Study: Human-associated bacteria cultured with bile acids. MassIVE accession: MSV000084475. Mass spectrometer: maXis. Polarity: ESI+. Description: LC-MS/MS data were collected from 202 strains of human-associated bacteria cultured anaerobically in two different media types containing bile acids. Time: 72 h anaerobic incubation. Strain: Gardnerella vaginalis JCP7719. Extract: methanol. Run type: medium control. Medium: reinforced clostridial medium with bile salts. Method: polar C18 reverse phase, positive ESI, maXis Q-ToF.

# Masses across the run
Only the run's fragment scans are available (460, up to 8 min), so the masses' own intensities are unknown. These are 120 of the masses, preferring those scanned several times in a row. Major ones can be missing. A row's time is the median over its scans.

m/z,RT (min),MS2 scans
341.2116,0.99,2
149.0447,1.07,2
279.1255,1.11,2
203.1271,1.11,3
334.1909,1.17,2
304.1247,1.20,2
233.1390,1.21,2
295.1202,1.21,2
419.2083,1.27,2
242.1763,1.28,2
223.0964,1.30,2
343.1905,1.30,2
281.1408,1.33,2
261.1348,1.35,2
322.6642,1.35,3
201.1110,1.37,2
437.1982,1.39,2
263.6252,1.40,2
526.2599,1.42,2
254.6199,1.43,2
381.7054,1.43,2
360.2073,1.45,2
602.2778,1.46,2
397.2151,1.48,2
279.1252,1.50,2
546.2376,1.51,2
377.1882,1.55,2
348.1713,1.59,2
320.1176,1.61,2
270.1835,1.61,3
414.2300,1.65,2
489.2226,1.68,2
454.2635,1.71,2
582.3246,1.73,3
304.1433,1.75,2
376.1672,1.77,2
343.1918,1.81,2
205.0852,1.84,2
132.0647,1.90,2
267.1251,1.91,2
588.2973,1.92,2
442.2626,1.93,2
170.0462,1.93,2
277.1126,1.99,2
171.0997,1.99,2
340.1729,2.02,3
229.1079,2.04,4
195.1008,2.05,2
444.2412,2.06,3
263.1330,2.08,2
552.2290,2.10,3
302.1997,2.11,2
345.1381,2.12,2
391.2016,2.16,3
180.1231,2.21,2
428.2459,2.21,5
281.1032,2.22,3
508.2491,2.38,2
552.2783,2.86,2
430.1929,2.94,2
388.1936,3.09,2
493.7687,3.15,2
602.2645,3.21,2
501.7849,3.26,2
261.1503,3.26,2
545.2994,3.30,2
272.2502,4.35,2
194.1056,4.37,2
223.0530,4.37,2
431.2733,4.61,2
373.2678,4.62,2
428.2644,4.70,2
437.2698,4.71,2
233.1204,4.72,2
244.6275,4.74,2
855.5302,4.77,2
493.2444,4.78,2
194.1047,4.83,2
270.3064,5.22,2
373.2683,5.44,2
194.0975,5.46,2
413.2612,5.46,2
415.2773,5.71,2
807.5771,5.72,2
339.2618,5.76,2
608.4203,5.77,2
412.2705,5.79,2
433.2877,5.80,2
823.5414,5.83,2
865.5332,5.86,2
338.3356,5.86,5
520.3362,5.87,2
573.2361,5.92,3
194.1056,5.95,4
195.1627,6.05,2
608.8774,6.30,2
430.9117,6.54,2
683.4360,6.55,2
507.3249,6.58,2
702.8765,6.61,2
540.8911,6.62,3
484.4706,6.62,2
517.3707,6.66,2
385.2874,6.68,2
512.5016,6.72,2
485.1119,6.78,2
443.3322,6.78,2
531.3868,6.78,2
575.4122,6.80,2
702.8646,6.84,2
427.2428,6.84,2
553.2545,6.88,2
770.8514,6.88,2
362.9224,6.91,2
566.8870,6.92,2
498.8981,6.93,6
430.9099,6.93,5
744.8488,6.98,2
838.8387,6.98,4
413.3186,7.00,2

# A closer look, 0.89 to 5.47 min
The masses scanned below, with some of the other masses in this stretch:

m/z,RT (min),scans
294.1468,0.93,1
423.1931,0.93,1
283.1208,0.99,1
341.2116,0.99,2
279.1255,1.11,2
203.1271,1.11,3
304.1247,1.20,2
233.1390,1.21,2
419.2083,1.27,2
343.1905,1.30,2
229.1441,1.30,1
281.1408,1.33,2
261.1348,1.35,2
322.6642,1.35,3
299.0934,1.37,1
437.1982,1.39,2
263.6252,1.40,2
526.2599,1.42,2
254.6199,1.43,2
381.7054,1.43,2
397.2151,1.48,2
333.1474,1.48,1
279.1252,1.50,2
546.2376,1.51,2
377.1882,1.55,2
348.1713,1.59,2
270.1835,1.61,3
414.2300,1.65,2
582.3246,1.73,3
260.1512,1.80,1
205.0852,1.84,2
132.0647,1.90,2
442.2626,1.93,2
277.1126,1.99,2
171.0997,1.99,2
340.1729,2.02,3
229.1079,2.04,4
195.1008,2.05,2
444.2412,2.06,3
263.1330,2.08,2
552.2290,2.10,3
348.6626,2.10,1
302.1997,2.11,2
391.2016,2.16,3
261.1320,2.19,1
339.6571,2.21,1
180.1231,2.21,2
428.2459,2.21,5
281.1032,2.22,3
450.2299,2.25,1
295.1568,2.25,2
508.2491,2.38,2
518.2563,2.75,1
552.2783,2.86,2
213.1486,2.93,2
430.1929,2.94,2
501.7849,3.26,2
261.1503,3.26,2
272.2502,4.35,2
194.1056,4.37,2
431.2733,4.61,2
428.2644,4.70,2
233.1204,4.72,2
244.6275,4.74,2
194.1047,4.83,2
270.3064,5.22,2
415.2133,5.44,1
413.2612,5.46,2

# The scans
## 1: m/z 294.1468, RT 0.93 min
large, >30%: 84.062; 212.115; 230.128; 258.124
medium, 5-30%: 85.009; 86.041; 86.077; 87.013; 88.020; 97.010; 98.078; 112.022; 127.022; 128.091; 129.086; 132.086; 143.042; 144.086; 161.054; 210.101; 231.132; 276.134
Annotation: Tentative composition C14H20N3O4+. This scan alone may not settle the call. Estimated probability 0.58.
Peak formulas, by exact mass: 212.115 C10H16N2O3+•; 230.128 C13H16N3O+ (loss of CH2O2 + H2O); 258.124 C14H16N3O2+ (loss of 2 H2O); 276.134 C14H18N3O3+ (loss of H2O)
Possible structures for C14H19N3O4 [M+H]+ (probability): Phe-Gln, NC(=O)CCC(NC(=O)C(N)Cc1ccccc1)C(=O)O, p=25%; something else, p=75%

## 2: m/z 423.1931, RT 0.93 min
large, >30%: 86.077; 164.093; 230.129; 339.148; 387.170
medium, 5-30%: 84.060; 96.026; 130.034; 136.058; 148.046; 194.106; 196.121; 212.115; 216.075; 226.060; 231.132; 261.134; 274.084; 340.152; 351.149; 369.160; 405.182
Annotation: Losses from the precursor: H2O to 405.182, 3 H2O to 369.160. No confident formula. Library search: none.

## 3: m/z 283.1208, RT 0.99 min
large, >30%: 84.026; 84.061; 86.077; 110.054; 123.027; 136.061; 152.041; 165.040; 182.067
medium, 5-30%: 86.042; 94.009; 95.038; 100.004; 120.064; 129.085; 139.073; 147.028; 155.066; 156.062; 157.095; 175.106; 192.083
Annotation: No confident formula. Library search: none.

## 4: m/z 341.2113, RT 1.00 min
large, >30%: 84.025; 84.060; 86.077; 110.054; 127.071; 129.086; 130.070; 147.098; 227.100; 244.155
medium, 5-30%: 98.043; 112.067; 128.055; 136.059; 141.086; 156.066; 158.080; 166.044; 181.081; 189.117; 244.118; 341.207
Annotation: Tentative composition C22H29O3+. Much of the strong signal is not assigned to this ion.

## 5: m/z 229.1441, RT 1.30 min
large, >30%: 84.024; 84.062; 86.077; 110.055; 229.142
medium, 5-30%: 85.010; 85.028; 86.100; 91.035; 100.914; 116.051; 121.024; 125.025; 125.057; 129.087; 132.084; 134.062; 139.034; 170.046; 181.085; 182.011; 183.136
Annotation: No confident formula. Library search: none.

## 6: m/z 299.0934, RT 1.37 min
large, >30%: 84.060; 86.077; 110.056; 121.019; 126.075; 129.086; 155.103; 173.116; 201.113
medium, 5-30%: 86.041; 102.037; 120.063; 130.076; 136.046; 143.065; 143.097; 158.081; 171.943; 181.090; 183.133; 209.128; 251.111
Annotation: No confident formula. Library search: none.

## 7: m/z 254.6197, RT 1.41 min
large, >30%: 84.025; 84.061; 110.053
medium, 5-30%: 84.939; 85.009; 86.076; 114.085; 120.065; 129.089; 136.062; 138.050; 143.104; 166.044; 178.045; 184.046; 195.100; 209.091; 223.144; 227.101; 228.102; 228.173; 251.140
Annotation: No confident formula. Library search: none.

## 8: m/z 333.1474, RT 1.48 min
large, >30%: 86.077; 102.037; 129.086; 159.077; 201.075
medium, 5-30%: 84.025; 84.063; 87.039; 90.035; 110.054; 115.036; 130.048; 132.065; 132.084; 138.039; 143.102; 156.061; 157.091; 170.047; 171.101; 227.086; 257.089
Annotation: By mass alone: 132.065 C5H10NO3+. No confident formula. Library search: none.

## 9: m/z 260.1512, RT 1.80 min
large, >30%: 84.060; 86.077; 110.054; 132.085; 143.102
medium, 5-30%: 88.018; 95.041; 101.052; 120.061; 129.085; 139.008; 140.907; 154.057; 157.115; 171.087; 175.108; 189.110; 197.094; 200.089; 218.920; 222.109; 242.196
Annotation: No confident formula. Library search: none.

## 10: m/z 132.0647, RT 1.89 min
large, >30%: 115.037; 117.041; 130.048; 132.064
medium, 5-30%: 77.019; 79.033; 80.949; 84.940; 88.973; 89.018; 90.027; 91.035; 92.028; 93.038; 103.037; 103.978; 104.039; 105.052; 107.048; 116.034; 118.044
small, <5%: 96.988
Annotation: Tentative composition C5H10NO3+. Possibly formed in the source.

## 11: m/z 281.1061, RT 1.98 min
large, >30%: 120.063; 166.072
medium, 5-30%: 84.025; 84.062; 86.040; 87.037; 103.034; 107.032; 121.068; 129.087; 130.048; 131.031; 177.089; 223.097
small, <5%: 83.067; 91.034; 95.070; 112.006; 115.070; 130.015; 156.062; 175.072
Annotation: Reads as magnesium adduct ion (MgC11H19N3O2S+). Estimated probability 0.56.

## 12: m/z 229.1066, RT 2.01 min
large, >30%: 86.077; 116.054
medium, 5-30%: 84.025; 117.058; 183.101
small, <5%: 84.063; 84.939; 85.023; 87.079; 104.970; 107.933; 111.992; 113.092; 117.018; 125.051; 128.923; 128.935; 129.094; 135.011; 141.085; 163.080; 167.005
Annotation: Tentative composition C11H17O5+. Possibly formed in the source. Much of the strong signal is not assigned to this ion.

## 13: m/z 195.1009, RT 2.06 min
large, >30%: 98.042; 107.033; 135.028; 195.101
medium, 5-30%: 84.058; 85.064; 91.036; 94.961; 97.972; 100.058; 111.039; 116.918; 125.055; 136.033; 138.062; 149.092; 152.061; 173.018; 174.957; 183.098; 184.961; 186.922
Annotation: Tentative composition C11H15O3+. This scan alone may not settle the call. Much of the strong signal is not assigned to this ion.

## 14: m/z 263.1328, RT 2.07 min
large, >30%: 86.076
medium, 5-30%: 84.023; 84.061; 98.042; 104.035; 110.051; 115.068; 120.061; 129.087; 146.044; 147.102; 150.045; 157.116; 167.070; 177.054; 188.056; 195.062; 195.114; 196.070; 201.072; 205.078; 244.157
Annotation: By mass alone: 147.102 C7H15O3+. No confident formula. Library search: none.

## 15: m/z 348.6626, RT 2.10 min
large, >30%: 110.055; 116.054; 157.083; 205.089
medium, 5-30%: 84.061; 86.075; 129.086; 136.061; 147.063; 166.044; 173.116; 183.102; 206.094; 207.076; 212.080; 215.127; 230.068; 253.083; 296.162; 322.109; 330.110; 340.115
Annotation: No confident formula. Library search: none.

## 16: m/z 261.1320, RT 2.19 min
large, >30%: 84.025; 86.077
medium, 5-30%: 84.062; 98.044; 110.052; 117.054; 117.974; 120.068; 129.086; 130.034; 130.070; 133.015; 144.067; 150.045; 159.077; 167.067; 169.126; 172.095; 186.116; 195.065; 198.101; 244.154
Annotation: By mass alone: 117.054 C5H9O3+. No confident formula. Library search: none.

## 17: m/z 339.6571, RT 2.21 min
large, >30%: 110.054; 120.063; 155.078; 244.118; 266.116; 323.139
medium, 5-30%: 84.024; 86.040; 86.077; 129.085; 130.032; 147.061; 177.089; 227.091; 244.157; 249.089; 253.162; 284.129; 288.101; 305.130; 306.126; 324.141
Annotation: No confident formula. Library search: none.

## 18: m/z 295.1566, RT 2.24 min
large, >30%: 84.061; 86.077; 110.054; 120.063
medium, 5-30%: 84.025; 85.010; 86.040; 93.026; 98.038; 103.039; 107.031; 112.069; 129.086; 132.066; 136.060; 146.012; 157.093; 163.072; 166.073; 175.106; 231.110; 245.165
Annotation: By mass alone: 103.039 C4H7O3+. No confident formula. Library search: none.

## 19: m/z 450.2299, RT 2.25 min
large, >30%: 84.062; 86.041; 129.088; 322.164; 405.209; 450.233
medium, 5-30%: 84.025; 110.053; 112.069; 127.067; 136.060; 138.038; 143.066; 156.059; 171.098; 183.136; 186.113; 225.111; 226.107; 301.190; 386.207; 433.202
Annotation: Losses from the precursor: NH3 to 433.202, CH3NO to 405.209. No confident formula. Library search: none.

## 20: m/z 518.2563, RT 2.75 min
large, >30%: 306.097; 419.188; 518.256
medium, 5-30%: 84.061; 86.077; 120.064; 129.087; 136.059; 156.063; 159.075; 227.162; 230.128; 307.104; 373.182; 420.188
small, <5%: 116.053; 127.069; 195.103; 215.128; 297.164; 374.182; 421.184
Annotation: Tentative composition C23H37N5NaO7+. This scan alone may not settle the call. Estimated probability 0.64.
Peak formulas, by exact mass: 156.063 C5H11NNaO3+; 227.162 C11H24NaO3+; 306.097 C15H16NO6+; 307.104 C13H15N4O5+; 419.188 C18H28N4NaO6+ (loss of C5H9NO); 518.256 C23H37N5NaO7+ precursor

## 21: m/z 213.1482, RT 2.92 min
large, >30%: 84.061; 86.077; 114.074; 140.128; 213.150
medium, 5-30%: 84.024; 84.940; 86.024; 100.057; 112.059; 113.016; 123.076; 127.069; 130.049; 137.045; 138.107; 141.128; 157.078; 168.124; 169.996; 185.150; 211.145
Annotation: By mass alone: 141.128 C9H17O+. No confident formula. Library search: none.

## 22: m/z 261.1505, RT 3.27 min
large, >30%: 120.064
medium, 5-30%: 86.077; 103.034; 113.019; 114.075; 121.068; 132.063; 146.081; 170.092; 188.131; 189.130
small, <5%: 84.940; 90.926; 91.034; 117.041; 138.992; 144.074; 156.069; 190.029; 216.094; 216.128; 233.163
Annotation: No confident formula. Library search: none.

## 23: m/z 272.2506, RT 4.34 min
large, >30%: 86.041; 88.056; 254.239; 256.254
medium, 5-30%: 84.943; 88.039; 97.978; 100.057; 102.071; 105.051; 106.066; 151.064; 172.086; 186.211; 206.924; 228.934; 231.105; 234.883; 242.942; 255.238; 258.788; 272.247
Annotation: Losses from the precursor: H2O to 254.239. No confident formula. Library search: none.

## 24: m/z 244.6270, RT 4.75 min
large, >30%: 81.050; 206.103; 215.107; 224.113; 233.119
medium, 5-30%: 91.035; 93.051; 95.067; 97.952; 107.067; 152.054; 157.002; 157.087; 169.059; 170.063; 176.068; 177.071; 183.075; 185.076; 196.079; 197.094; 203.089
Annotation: No confident formula. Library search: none.

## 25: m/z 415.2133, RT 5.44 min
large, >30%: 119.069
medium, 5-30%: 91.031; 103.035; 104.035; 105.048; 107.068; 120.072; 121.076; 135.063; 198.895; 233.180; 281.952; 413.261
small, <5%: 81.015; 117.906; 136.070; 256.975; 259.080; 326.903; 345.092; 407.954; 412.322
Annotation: Tentative composition C24H31O6+. This scan alone may not settle the call.

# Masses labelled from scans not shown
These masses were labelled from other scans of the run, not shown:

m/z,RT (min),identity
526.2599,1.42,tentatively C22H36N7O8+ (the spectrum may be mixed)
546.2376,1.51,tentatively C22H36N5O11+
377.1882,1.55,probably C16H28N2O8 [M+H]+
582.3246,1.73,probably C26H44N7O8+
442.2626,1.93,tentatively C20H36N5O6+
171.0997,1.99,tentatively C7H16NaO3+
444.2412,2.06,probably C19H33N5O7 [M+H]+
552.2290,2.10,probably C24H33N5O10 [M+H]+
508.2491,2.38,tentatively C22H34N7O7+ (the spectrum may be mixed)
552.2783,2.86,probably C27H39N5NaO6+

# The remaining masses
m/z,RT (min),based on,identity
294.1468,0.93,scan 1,tentatively C14H20N3O4+
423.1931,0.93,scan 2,unlabelled
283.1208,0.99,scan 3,unlabelled
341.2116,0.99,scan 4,tentatively C22H29O3+ (the spectrum may be mixed)
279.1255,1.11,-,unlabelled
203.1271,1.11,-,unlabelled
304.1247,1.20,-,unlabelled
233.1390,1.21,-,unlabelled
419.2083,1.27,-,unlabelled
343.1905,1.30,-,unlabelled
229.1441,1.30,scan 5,unlabelled
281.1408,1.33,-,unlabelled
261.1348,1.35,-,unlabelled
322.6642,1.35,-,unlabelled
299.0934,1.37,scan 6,unlabelled
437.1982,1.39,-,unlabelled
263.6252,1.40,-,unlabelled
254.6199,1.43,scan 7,unlabelled
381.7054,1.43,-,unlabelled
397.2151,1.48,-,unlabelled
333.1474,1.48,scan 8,unlabelled
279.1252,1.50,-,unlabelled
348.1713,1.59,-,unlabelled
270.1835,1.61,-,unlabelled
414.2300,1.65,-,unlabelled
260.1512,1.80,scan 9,unlabelled
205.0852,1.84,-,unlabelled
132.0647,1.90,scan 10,tentatively C5H10NO3+
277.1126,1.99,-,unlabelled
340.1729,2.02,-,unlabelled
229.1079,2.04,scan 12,tentatively C11H17O5+ (the spectrum may be mixed)
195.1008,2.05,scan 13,tentatively C11H15O3+ (the spectrum may be mixed)
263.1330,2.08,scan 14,unlabelled
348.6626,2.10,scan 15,unlabelled
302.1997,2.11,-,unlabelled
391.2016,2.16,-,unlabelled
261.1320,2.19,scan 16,unlabelled
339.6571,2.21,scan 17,unlabelled
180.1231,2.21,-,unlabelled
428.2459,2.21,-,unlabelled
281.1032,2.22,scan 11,probably a magnesium adduct ion
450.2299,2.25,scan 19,unlabelled
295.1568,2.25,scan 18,unlabelled
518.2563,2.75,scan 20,tentatively C23H37N5NaO7+
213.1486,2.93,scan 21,unlabelled
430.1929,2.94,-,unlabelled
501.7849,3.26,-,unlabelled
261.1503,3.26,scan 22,unlabelled
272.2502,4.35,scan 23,unlabelled
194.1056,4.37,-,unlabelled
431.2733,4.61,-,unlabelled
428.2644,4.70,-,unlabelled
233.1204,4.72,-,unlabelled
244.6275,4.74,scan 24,unlabelled
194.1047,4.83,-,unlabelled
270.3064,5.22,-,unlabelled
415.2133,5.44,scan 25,tentatively C24H31O6+
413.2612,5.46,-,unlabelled